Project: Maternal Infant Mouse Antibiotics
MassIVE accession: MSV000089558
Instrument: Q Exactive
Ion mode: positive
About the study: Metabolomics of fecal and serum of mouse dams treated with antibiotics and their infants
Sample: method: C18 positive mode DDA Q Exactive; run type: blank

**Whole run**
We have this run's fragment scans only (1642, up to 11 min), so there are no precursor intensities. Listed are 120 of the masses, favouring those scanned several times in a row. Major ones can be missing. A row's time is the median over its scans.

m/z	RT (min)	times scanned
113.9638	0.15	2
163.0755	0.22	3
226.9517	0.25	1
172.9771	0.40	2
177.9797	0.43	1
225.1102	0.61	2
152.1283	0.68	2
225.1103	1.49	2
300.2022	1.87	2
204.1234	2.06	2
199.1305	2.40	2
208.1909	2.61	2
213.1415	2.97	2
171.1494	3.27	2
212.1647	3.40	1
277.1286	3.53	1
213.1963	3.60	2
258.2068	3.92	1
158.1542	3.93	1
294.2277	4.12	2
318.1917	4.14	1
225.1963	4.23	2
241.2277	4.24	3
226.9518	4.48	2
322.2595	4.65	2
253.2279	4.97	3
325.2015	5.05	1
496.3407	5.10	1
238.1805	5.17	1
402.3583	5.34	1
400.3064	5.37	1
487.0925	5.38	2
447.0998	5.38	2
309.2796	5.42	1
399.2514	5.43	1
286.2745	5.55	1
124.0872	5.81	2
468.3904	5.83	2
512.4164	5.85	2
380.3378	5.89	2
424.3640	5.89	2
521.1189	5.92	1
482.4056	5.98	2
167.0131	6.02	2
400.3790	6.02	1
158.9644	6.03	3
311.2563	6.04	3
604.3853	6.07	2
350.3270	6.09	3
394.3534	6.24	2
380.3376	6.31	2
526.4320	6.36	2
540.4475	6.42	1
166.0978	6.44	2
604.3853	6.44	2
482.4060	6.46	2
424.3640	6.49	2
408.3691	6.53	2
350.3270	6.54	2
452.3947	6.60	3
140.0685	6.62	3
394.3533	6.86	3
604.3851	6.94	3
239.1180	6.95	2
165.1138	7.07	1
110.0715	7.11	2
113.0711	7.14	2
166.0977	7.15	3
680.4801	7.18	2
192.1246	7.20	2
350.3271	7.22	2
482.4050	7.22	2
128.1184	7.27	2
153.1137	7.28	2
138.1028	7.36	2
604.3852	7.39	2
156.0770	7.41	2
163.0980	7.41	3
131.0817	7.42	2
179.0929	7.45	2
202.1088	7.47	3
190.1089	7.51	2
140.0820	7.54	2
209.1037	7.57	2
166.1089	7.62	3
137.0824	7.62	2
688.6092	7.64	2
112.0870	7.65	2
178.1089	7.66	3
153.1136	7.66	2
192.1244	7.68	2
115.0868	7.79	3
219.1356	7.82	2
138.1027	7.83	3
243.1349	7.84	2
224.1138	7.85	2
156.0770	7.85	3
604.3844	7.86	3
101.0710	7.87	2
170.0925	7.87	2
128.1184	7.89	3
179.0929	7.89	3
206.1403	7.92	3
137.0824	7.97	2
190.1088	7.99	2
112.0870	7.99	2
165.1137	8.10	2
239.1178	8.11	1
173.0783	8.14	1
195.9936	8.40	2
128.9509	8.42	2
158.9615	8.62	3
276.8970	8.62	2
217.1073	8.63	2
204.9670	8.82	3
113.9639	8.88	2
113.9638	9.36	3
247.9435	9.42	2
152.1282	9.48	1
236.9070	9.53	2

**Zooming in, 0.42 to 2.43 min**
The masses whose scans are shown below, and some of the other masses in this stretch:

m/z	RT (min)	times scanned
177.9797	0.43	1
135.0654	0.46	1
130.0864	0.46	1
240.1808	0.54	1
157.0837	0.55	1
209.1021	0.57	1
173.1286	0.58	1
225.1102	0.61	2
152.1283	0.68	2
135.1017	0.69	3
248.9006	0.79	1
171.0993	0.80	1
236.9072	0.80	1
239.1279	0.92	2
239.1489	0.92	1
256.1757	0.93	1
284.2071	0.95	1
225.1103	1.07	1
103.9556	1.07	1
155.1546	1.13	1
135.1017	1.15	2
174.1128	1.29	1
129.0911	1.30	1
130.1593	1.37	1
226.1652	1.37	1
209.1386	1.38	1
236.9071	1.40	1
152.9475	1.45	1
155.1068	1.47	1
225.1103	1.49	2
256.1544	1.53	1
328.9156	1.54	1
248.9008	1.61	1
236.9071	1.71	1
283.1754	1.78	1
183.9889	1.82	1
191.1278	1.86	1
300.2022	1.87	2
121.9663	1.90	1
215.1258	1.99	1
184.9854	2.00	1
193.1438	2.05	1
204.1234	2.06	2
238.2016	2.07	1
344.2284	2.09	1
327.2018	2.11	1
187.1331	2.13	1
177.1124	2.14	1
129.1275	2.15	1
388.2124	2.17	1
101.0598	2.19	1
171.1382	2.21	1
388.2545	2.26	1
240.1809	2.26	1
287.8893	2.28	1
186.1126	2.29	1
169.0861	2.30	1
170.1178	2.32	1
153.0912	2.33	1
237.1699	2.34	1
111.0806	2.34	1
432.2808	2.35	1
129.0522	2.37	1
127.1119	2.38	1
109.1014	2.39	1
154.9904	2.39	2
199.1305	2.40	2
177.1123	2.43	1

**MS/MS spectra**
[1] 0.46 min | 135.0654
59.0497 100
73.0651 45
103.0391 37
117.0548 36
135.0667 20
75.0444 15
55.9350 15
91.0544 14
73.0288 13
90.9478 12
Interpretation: Likely formula C5H10O4 ([M+H]+, ion C5H11O4+).

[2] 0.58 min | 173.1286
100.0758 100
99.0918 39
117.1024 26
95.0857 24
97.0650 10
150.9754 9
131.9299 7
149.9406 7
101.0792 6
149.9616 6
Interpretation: Likely formula C8H16N2O2 ([M+H]+, ion C8H17N2O2+). Class: Carboxylic acids and derivatives.
Ranked candidates for C8H16N2O2 [M+H]+: N-[2-(propanoylamino)ethyl]propanamide, CCC(=O)NCCNC(=O)CC (13%) | other (87%)

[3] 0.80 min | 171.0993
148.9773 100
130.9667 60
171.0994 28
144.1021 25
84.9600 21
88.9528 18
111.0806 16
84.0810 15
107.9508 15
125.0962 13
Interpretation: Not annotated.

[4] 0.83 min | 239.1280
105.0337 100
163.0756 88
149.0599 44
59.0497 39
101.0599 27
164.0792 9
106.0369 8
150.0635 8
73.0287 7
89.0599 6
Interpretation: Likely formula C13H18O4 ([M+H]+, ion C13H19O4+).

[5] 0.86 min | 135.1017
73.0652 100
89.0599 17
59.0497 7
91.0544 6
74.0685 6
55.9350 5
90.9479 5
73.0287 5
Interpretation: Likely formula C6H14O3 ([M+H]+, ion C6H15O3+). Class: Organooxygen compounds.

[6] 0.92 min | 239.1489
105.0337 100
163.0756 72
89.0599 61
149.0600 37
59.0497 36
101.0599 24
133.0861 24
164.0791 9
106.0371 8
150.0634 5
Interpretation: The ion is C10H23O6+. May be an in-source fragment.

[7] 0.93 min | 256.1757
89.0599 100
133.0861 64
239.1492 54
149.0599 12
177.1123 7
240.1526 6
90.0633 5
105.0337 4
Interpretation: Best structure, with high confidence: pentaethylene glycol, OCCOCCOCCOCCOCCO (C10H22O6, [M+NH4]+). Class: Organooxygen compounds.
Ranked candidates for C10H22O6 [M+NH4]+: pentaethylene glycol, OCCOCCOCCOCCOCCO (90%) | other (10%)

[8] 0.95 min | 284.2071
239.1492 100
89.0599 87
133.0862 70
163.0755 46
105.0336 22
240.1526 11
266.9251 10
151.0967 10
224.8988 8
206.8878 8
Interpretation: Losses from the precursor: C2H7N to 239.1492. [M+NH4]+ of C12H26O6; best candidate, uncertain: 3,6,9,12,15-Pentaoxaheptadecan-1-ol, CCOCCOCCOCCOCCOCCO. Class: Organooxygen compounds.
Ranked candidates for C12H26O6 [M+NH4]+: 3,6,9,12,15-Pentaoxaheptadecan-1-ol, CCOCCOCCOCCOCCOCCO (52%) | other (48%)

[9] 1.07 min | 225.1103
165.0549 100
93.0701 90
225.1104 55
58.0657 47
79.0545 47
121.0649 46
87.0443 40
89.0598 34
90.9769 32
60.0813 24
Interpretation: Best ion formula, uncertain: C10H18NaO4+. This spectrum alone may not be enough to confirm it.

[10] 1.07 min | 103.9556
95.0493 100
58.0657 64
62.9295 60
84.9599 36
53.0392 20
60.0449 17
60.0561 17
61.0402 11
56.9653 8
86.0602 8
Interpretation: No annotation.

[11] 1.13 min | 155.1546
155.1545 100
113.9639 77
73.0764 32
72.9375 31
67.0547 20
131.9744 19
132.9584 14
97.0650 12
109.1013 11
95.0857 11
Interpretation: Best ion formula, uncertain: C9H19N2+. This spectrum alone may not be enough to confirm it.

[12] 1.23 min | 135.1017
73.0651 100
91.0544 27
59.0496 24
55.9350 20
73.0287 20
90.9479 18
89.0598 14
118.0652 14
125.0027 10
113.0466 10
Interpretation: Likely formula C6H14O3 ([M+H]+, ion C6H15O3+). Class: Organooxygen compounds.

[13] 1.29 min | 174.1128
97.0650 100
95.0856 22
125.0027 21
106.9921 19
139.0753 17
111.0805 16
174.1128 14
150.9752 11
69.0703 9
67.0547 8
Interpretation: Losses from the precursor: H2O + NH3 to 139.0753. Likely formula C8H12O3 ([M+NH4]+, ion C8H16NO3+). This scan alone may not settle the call.

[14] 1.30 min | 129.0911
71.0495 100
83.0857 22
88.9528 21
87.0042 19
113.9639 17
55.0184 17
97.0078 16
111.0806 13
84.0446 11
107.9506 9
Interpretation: Losses from the precursor: H2O to 111.0806, CH2O2 to 83.0857. Likely formula C7H12O2 ([M+H]+, ion C7H13O2+).

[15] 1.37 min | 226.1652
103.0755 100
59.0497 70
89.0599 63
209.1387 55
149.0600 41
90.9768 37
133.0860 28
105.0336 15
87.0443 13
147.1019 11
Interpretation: Losses from the precursor: NH3 to 209.1387. [M+NH4]+ of C9H20O5; a weak lead is COCCOCCOCCOCCO or something close to it. Class: Organooxygen compounds.
Ranked candidates for C9H20O5 [M+NH4]+: COCCOCCOCCOCCO (42%) | other (58%)

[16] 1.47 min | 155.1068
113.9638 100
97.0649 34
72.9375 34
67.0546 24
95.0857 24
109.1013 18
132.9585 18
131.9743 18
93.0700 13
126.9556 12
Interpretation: Losses from the precursor: CH2O2 to 109.1013, C2H4O2 to 95.0857. Likely formula C9H14O2 ([M+H]+, ion C9H15O2+). Much of the strong signal is not assigned to this ion.

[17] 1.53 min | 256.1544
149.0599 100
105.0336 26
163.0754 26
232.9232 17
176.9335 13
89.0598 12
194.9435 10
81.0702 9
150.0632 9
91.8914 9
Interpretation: Likely formula C13H18O4 ([M+NH4]+, ion C13H22NO4+). Much of the strong signal is not assigned to this ion.

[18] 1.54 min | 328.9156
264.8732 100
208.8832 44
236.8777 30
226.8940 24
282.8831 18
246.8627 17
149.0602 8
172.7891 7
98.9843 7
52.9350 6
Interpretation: Reads as inorganic or metal-containing ion.

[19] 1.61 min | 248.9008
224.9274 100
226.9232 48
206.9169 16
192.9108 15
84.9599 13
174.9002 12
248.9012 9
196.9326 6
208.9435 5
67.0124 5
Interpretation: Reads as inorganic or metal-containing ion.

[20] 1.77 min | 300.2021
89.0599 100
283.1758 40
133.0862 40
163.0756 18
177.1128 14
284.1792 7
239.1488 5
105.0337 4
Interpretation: Best structure, with high confidence: Hexaethylene glycol, OCCOCCOCCOCCOCCOCCO (C12H26O7, [M+NH4]+). Class: Organooxygen compounds.
Ranked candidates for C12H26O7 [M+NH4]+: Hexaethylene glycol, OCCOCCOCCOCCOCCOCCO (92%) | other (8%)

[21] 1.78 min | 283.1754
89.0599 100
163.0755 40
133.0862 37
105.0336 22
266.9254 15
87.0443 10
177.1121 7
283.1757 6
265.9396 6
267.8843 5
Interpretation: Best ion formula, uncertain: C12H27O7+. May be an in-source fragment.

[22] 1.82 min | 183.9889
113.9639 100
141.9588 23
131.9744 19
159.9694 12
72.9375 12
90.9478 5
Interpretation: Reads as inorganic or metal-containing ion.

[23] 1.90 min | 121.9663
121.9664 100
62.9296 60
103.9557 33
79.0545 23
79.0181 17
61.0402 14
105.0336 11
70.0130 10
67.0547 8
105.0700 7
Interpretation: Losses from the precursor: H2O to 103.9557.

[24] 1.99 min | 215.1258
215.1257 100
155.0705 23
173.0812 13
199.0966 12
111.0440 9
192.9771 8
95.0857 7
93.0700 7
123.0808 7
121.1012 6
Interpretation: The ion is C9H20NaO4+. Another ion of the same compound would help confirm this.

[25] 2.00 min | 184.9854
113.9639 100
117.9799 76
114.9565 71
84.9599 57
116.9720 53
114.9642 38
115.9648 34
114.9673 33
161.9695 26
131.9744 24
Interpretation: Reads as inorganic or metal-containing ion.

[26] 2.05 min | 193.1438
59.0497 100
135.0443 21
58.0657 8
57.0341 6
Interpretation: Likely formula C9H20O4 ([M+H]+, ion C9H21O4+). Class: Organooxygen compounds.
Ranked candidates for C9H20O4 [M+H]+: 2-[2-(2-hydroxypropoxy)propoxy]propan-1-ol, CC(O)COC(C)COC(C)CO (34%) | 3-[3-(3-hydroxypropoxy)propoxy]propan-1-ol, OCCCOCCCOCCCO (28%) | 1-[2-(2-hydroxypropoxy)propoxy]propan-2-ol, CC(O)COCC(C)OCC(C)O (5%) | other (33%)

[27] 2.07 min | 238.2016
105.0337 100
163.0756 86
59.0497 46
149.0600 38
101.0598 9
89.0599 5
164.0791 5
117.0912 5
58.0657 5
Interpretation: Best ion formula, uncertain: C11H28NO4+. This spectrum alone may not be enough to confirm it.

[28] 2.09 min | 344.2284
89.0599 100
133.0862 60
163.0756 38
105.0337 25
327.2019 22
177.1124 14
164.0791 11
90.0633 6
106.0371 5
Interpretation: Losses from the precursor: NH3 to 327.2019. Likely heptaethylene glycol, OCCOCCOCCOCCOCCOCCOCCO (C14H30O8, [M+NH4]+). Class: Organooxygen compounds.
Ranked candidates for C14H30O8 [M+NH4]+: heptaethylene glycol, OCCOCCOCCOCCOCCOCCOCCO (88%) | other (12%)

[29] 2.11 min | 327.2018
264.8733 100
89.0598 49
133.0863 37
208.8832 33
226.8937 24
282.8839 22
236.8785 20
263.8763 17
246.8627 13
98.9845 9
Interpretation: Comes out with scan 28, and the two masses fit one molecule, C14H30O8, as [M+NH4]+ there and [M+H]+ here. That would make the ion C14H31O8+.

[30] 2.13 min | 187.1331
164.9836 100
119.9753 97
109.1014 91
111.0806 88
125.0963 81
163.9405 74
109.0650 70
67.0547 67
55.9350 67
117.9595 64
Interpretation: Likely formula C10H18O3 ([M+H]+, ion C10H19O3+). Much of the strong signal is not assigned to this ion.

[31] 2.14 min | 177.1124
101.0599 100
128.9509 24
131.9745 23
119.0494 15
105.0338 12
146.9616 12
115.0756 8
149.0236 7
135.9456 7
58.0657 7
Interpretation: Likely formula C8H16O4 ([M+H]+, ion C8H17O4+).

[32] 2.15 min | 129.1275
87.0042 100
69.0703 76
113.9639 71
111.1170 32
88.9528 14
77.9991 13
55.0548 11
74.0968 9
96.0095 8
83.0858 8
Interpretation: Losses from the precursor: H2O to 111.1170. Likely formula C8H16O ([M+H]+, ion C8H17O+). Much of the strong signal is not assigned to this ion.

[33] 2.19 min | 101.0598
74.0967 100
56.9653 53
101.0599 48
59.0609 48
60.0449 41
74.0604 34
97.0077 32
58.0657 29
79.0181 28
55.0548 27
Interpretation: Losses from the precursor: CH2O2 to 55.0548. Likely formula C5H8O2 ([M+H]+, ion C5H9O2+). Much of the strong signal is not assigned to this ion.

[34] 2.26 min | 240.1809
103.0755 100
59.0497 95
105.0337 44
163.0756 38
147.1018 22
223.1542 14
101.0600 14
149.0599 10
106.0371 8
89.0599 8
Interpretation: Best structure, with high confidence: Tetraglyme, COCCOCCOCCOCCOC (C10H22O5, [M+NH4]+). Class: Organooxygen compounds.
Ranked candidates for C10H22O5 [M+NH4]+: Tetraglyme, COCCOCCOCCOCCOC (94%) | other (6%)

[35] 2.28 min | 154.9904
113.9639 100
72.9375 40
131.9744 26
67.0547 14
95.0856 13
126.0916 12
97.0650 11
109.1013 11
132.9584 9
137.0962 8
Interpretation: Likely iron adduct ion: FeC4H7N2O+.

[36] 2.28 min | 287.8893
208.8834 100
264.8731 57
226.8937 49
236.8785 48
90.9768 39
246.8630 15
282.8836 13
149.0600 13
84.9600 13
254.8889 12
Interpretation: Reads as inorganic or metal-containing ion.

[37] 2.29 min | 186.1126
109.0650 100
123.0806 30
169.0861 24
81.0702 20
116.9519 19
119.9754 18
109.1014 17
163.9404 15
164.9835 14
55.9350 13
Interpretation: Losses from the precursor: NH3 to 169.0861. Best ion formula, uncertain: C9H16NO3+.

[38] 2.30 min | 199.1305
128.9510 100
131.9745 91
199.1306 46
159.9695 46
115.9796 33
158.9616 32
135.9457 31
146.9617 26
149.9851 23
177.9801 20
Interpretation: Not annotated.

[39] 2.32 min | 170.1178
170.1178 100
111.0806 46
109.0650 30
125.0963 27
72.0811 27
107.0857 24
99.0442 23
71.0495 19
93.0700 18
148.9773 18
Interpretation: The ion is C9H16NO2+.
Ranked candidates for C9H12O2 [M+NH4]+: Cc1ccc(C(C)CC=O)o1 (14%) | other (86%)

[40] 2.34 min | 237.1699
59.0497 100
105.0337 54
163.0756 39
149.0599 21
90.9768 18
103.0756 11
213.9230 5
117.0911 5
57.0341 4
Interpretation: Likely formula C11H24O5 ([M+H]+, ion C11H25O5+).

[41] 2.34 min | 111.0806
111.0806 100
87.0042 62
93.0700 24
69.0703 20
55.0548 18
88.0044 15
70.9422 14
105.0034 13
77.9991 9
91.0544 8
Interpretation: Losses from the precursor: H2O to 93.0700, C2H2O to 69.0703. The ion is C7H11O+.

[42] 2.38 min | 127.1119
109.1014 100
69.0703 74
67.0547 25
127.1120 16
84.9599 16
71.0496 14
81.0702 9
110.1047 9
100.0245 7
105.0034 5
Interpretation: The ion is C8H15O+.
Ranked candidates for C8H14O [M+H]+: sulcatone, CC(=O)CCC=C(C)C (32%) | 5-Octen-2-one, CCC=CCCC(C)=O (5%) | 5-Methyl-5-hepten-2-one, CC=C(C)CCC(C)=O (5%) | other (58%)

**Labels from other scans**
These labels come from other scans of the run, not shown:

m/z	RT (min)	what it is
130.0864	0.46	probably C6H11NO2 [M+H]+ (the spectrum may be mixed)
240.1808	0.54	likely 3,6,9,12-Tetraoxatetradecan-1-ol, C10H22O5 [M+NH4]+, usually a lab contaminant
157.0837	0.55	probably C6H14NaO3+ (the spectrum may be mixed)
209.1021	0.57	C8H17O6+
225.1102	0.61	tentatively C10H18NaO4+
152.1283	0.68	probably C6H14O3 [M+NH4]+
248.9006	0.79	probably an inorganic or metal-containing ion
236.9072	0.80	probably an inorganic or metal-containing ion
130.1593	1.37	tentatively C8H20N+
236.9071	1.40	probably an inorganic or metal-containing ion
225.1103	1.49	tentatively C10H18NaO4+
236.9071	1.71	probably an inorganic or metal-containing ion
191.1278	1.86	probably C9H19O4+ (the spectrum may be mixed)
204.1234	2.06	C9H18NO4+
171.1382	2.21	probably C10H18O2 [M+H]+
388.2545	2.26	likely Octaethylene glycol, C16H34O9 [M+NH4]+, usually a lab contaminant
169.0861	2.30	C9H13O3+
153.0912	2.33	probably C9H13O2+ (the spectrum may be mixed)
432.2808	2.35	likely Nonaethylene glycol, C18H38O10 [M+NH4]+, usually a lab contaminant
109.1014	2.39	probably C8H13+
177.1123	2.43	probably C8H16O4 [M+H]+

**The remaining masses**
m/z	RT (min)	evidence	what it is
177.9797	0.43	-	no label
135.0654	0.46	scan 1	probably C5H10O4 [M+H]+
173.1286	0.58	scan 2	probably C8H16N2O2 [M+H]+
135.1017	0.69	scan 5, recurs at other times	probably C6H14O3 [M+H]+ (perhaps background, or a peak's tail)
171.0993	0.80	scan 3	no label
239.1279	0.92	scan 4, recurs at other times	probably C13H18O4 [M+H]+ (perhaps background, or a peak's tail)
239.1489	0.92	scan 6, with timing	probably [M+H]+ of the molecule that gives 256.1757 (pentaethylene glycol), usually a lab contaminant
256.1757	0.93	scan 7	pentaethylene glycol, C10H22O6 [M+NH4]+, usually a lab contaminant
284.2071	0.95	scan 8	tentatively 3,6,9,12,15-Pentaoxaheptadecan-1-ol, C12H26O6 [M+NH4]+, usually a lab contaminant
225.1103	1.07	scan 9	tentatively C10H18NaO4+
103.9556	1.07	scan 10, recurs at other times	no label (perhaps background, or a peak's tail)
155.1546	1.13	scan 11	tentatively C9H19N2+
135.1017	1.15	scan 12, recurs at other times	probably C6H14O3 [M+H]+ (perhaps background, or a peak's tail)
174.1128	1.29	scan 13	probably C8H12O3 [M+NH4]+
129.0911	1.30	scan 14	probably C7H12O2 [M+H]+
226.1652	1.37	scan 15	tentatively COCCOCCOCCOCCO or an isomer, C9H20O5 [M+NH4]+, usually a lab contaminant
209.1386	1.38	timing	probably [M+H]+ of the molecule that gives 226.1652 (tentatively COCCOCCOCCOCCO or an isomer), usually a lab contaminant
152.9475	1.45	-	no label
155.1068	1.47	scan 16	probably C9H14O2 [M+H]+ (the spectrum may be mixed)
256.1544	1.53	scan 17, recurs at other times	probably C13H18O4 [M+NH4]+ (the spectrum may be mixed) (perhaps background, or a peak's tail)
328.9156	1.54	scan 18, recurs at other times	probably an inorganic or metal-containing ion (perhaps background, or a peak's tail)
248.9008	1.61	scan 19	probably an inorganic or metal-containing ion
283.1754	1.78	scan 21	tentatively C12H27O7+
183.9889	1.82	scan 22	probably an inorganic or metal-containing ion
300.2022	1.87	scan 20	Hexaethylene glycol, C12H26O7 [M+NH4]+, usually a lab contaminant
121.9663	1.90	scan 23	no label
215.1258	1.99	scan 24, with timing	probably [M+Na]+ of the molecule that gives 193.1438 (C9H20O4)
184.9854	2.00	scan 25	probably an inorganic or metal-containing ion
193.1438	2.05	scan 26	probably C9H20O4 [M+H]+
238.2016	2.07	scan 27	tentatively C11H28NO4+
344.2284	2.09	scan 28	likely heptaethylene glycol, C14H30O8 [M+NH4]+, usually a lab contaminant
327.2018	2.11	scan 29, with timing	probably [M+H]+ of the molecule that gives 344.2284 (likely heptaethylene glycol), usually a lab contaminant
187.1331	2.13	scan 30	probably C10H18O3 [M+H]+ (the spectrum may be mixed)
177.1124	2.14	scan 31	probably C8H16O4 [M+H]+
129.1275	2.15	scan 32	probably C8H16O [M+H]+ (the spectrum may be mixed)
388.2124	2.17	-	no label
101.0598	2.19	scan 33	probably C5H8O2 [M+H]+ (the spectrum may be mixed)
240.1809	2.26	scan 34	Tetraglyme, C10H22O5 [M+NH4]+, usually a lab contaminant
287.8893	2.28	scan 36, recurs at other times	probably an inorganic or metal-containing ion (perhaps background, or a peak's tail)
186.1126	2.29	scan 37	tentatively C9H16NO3+
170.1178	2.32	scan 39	C9H16NO2+
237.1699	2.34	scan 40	probably C11H24O5 [M+H]+
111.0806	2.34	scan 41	probably C7H11O+
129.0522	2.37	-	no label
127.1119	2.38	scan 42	C8H15O+
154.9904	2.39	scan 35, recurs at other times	probably an iron adduct ion (perhaps background, or a peak's tail)
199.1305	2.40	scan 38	no label

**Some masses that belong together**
- At 0.93 min, 2 masses probably come from one molecule, pentaethylene glycol (C10H22O6), usually a lab contaminant: 256.1757 [M+NH4]+ and 239.1489 [M+H]+.
- At 1.37 min, 2 masses probably come from one molecule, tentatively COCCOCCOCCOCCO or an isomer (C9H20O5), usually a lab contaminant: 226.1652 [M+NH4]+ and 209.1386 [M+H]+.
- At 2.05 min, 2 masses probably come from one molecule, C9H20O4: 193.1438 [M+H]+ and 215.1258 [M+Na]+.
- At 2.09 min, 2 masses probably come from one molecule, likely heptaethylene glycol (C14H30O8), usually a lab contaminant: 344.2284 [M+NH4]+ and 327.2018 [M+H]+.